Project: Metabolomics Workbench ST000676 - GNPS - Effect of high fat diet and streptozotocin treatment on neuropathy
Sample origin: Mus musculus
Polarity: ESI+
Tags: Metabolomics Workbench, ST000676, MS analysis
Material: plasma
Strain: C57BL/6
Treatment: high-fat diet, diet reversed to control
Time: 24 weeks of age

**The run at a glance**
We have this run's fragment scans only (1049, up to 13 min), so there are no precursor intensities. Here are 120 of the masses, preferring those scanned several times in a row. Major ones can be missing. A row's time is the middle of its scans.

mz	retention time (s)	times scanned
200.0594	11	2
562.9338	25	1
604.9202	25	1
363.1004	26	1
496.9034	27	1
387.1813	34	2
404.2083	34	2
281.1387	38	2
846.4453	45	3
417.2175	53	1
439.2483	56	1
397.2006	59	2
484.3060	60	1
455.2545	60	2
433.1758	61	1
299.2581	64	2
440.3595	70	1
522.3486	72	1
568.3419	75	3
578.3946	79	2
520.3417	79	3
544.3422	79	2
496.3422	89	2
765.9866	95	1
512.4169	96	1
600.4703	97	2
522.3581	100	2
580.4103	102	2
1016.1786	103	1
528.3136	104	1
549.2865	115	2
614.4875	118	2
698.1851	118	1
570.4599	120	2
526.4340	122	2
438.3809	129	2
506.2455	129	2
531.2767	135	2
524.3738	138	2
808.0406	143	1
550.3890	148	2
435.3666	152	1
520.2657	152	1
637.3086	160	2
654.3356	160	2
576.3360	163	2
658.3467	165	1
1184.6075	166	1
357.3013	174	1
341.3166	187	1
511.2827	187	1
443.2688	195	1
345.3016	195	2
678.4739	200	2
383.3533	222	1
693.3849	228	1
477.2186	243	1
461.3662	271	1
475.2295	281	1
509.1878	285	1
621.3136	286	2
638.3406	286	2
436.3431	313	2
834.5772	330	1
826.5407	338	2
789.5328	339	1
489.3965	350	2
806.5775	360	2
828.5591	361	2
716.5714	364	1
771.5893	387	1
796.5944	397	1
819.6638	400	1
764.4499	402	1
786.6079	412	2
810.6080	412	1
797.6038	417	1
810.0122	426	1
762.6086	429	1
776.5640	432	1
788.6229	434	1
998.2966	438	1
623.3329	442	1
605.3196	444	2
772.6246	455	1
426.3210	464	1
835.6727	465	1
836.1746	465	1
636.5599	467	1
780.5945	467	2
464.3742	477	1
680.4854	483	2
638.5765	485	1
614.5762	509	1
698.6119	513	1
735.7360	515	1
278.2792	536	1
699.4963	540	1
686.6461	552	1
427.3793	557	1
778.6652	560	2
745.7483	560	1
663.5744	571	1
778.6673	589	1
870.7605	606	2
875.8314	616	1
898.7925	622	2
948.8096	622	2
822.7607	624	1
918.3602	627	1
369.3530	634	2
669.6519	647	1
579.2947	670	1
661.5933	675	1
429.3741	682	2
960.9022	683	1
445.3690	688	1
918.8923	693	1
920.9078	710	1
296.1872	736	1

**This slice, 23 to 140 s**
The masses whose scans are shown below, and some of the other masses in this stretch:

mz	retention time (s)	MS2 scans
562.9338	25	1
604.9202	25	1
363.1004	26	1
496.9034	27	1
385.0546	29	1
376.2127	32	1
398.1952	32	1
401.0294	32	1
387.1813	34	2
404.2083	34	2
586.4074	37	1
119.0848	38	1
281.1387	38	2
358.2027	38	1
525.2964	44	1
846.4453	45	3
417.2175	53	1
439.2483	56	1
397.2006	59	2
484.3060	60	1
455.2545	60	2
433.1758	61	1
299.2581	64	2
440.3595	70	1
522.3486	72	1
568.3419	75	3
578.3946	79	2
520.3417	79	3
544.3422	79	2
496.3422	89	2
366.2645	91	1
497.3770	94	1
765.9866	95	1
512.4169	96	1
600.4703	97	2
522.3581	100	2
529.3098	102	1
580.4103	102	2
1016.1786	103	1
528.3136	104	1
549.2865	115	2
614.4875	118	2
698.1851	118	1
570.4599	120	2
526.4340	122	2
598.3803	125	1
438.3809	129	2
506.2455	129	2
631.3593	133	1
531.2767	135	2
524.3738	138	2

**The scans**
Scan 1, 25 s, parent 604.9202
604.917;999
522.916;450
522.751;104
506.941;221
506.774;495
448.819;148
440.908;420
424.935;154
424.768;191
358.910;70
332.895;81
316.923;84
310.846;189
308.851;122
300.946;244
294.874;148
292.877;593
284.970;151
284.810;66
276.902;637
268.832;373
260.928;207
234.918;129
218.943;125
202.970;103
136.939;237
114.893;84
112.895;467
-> Likely inorganic or metal-containing ion. Estimated probability 0.80.

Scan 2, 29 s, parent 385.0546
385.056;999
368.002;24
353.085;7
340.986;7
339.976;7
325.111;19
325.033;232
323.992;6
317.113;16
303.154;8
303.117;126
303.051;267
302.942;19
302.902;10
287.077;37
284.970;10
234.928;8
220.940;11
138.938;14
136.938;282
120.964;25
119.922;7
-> Mass differences fit C2H4O2 to 325.033, H3PO4 to 287.077.

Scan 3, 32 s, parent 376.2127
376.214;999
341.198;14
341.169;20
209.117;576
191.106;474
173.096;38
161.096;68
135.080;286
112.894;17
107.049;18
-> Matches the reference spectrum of Bisphenol A (2,3-dihydroxypropyl) glycidyl ether. Formula C21H26O5, ion [M+NH4]+, structure CC(C)(c1ccc(OCC(O)CO)cc1)c1ccc(OCC2CO2)cc1.
Annotated peaks: 376.214 = C21H30NO5+ (precursor) | 209.117 = C12H17O3+ | 191.106 = C12H15O2+ | 173.096 = C12H13O+ | 161.096 = C11H13O+ | 135.080 = C9H11O+

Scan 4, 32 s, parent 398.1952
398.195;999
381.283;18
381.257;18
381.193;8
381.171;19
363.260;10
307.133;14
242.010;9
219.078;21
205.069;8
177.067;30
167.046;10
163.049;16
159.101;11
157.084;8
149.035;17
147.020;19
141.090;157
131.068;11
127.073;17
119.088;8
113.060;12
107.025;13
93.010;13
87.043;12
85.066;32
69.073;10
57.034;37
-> Composition C21H29NNaO5+; not identified further. Another ion of the same compound would help confirm this. Estimated probability 0.98.
Annotated peaks: 398.195 = C21H29NNaO5+ (precursor) | 219.078 = C14H12NaO+ | 167.046 = C10H8NaO+ | 159.101 = C8H15O3+ | 157.084 = C6H14NaO3+ | 141.090 = C8H13O2+ | 127.073 = C5H12NaO2+ | 113.060 = C6H9O2+ | 87.043 = C4H7O2+ | 85.066 = C5H9O+ | 57.034 = C3H5O+

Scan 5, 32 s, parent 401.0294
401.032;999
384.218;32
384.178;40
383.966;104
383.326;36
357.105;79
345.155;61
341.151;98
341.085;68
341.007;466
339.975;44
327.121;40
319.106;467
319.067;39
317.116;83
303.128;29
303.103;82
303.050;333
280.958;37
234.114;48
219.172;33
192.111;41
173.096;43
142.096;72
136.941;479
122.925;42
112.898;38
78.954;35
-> Mass differences fit C2H4O2 to 341.007, H3PO4 to 303.050.

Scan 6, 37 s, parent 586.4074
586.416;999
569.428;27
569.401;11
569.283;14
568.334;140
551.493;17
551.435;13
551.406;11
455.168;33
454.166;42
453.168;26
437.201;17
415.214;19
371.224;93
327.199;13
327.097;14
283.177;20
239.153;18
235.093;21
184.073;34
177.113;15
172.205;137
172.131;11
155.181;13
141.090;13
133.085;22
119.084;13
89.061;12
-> By mass alone: 172.205 C11H26N+, 155.181 C11H23+, 89.061 C4H9O2+.

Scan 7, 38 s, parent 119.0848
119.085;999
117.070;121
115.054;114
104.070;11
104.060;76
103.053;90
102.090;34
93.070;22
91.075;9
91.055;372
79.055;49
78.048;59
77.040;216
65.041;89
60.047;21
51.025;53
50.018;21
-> Composition C9H11+; not identified further. Estimated probability 1.00. Likely class: Benzene and substituted derivatives.
Annotated peaks: 119.085 = C9H11+ (precursor) | 103.053 = C8H7+ | 93.070 = C7H9+ | 91.055 = C7H7+ | 79.055 = C6H7+ | 77.040 = C6H5+

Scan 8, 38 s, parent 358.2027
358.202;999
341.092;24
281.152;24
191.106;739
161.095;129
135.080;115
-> [M+NH4]+, C21H24O4, C(Oc1ccc(C(C)(C)c2ccc(OCC3CO3)cc2)cc1)C1CO1, Bisphenol A diglycidyl ether [level 2].
Annotated peaks: 358.202 = C21H28NO4+ (precursor) | 281.152 = C19H21O2+ | 191.106 = C12H15O2+ | 161.095 = C11H13O+ | 135.080 = C9H11O+

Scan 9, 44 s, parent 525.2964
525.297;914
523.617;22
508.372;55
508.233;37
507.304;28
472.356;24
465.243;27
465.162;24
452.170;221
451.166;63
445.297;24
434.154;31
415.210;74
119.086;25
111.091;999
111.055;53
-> By mass alone: 111.091 C6H11N2+. Ranked ion formulas (unconfirmed): C30H41N2O6+, score 0.10.

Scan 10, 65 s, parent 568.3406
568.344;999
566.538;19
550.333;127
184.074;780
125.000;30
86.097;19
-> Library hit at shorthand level: LPC 22:6 | C30H50NO7P | [M+H]+.
Annotated peaks: 568.344 = C30H51NO7P+ (precursor) | 550.333 = C30H49NO6P+ | 125.000 = C2H6O4P+ | 86.097 = C5H12N+

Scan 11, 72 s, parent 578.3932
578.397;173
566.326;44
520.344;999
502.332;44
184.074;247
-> Ranked ion formulas (unconfirmed): C29H56NO10+, score 0.17.

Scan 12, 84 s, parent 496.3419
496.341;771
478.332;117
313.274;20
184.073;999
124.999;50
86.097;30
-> Composition C24H51NO7P+; not identified further. Estimated probability 0.99.
Annotated peaks: 496.341 = C24H51NO7P+ (precursor) | 478.332 = C24H49NO6P+ | 184.073 = C5H15NO4P+ | 124.999 = C2H6O4P+

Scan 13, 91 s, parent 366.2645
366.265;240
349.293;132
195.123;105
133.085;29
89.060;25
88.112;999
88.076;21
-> Ion formula probably C21H36NO4+. Estimated probability 0.85.
Annotated peaks: 366.265 = C21H36NO4+ (precursor) | 88.112 = C5H14N+

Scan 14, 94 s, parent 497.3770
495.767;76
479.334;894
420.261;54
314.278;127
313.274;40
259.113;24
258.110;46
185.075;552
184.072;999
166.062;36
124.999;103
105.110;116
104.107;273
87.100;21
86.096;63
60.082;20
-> By mass alone: 104.107 C5H14NO+, 86.096 C5H12N+. Possible markers: 104.107 (choline).

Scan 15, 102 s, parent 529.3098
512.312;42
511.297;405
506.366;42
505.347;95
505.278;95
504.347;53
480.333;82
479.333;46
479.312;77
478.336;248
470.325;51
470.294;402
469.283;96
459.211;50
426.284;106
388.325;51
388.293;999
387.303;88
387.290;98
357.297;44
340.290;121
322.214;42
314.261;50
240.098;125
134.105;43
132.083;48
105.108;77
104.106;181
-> Mass differences fit H2O to 511.297. By mass alone: 104.106 C5H14NO+. Possible markers: 104.106 (choline).

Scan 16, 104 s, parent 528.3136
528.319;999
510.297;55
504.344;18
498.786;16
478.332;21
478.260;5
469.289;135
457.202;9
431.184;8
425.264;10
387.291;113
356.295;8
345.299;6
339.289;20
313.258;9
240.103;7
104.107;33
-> lysophosphatidylethanolamine; LPE 22:5; C27H46NO7P; [M+H]+. Double-bond position and branching are not determined.
Annotated peaks: 510.297 = C27H45NO6P+ | 425.264 = C20H42O7P+ | 387.291 = C25H39O3+ | 356.295 = C24H38NO+ | 345.299 = C20H41O4+ | 339.289 = C21H39O3+ | 240.103 = C15H14NO2+

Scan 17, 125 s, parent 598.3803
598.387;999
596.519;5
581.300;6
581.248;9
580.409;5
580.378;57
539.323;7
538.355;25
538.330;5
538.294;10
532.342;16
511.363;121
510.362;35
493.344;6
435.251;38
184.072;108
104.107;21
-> Mass differences fit C2H4O2 to 538.355. By mass alone: 104.107 C5H14NO+. Possible markers: 104.107 (choline).

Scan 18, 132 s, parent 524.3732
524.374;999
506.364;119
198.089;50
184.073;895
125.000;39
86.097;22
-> Composition C26H55NO7P+; not identified further. Estimated probability 1.00.
Annotated peaks: 524.374 = C26H55NO7P+ (precursor) | 506.364 = C26H53NO6P+ | 184.073 = C5H15NO4P+ | 125.000 = C2H6O4P+

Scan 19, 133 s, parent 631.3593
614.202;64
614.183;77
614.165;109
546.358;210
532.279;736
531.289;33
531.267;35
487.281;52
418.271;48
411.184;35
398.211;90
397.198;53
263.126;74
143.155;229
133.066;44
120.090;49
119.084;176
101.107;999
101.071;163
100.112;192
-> By mass alone: 143.155 C8H19N2+, 101.107 C5H13N2+, 101.071 C4H9N2O+, 100.112 C6H14N+.

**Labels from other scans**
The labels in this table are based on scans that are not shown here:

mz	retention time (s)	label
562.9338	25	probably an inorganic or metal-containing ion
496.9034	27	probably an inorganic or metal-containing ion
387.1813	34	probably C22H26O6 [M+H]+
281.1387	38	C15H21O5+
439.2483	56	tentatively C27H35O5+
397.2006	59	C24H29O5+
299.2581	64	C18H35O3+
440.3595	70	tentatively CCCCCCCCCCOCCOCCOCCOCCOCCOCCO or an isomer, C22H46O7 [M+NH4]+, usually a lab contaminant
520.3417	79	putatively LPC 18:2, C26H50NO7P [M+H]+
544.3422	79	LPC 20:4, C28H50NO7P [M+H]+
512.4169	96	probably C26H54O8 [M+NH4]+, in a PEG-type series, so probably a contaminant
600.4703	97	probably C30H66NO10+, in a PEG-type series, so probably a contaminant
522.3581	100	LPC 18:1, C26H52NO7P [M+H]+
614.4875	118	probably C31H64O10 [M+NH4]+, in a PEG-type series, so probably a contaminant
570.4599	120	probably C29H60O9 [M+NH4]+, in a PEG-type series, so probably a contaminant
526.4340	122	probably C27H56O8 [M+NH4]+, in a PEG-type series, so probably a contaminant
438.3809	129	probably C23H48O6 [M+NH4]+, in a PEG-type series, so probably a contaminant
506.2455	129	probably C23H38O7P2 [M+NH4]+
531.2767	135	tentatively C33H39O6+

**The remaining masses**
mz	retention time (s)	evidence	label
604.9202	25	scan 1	probably an inorganic or metal-containing ion
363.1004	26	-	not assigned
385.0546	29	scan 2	not assigned
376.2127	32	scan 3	putatively Bisphenol A (2,3-dihydroxypropyl) glycidyl ether, C21H26O5 [M+NH4]+, usually a lab contaminant
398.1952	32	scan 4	probably C21H29NNaO5+
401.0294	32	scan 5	not assigned
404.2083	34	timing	probably [M+NH4]+ of the molecule that gives 387.1813 (C22H26O6)
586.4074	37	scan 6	not assigned
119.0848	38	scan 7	C9H11+
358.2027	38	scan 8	putatively Bisphenol A diglycidyl ether, C21H24O4 [M+NH4]+, usually a lab contaminant
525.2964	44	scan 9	not assigned
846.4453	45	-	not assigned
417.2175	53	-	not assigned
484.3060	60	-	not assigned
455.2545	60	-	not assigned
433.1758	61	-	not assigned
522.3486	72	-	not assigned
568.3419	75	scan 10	putatively LPC 22:6, C30H50NO7P [M+H]+
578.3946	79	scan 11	not assigned
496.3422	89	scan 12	C24H51NO7P+
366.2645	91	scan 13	tentatively C21H36NO4+
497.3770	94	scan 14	not assigned
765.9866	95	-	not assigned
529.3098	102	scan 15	not assigned
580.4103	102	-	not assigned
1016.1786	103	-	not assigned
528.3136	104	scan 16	LPE 22:5, C27H46NO7P [M+H]+
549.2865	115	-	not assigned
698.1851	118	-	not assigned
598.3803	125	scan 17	not assigned
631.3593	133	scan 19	not assigned
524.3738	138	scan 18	C26H55NO7P+

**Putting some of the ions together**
- At 34 s, 2 masses probably come from one molecule, C22H26O6: 387.1813 [M+H]+ and 404.2083 [M+NH4]+.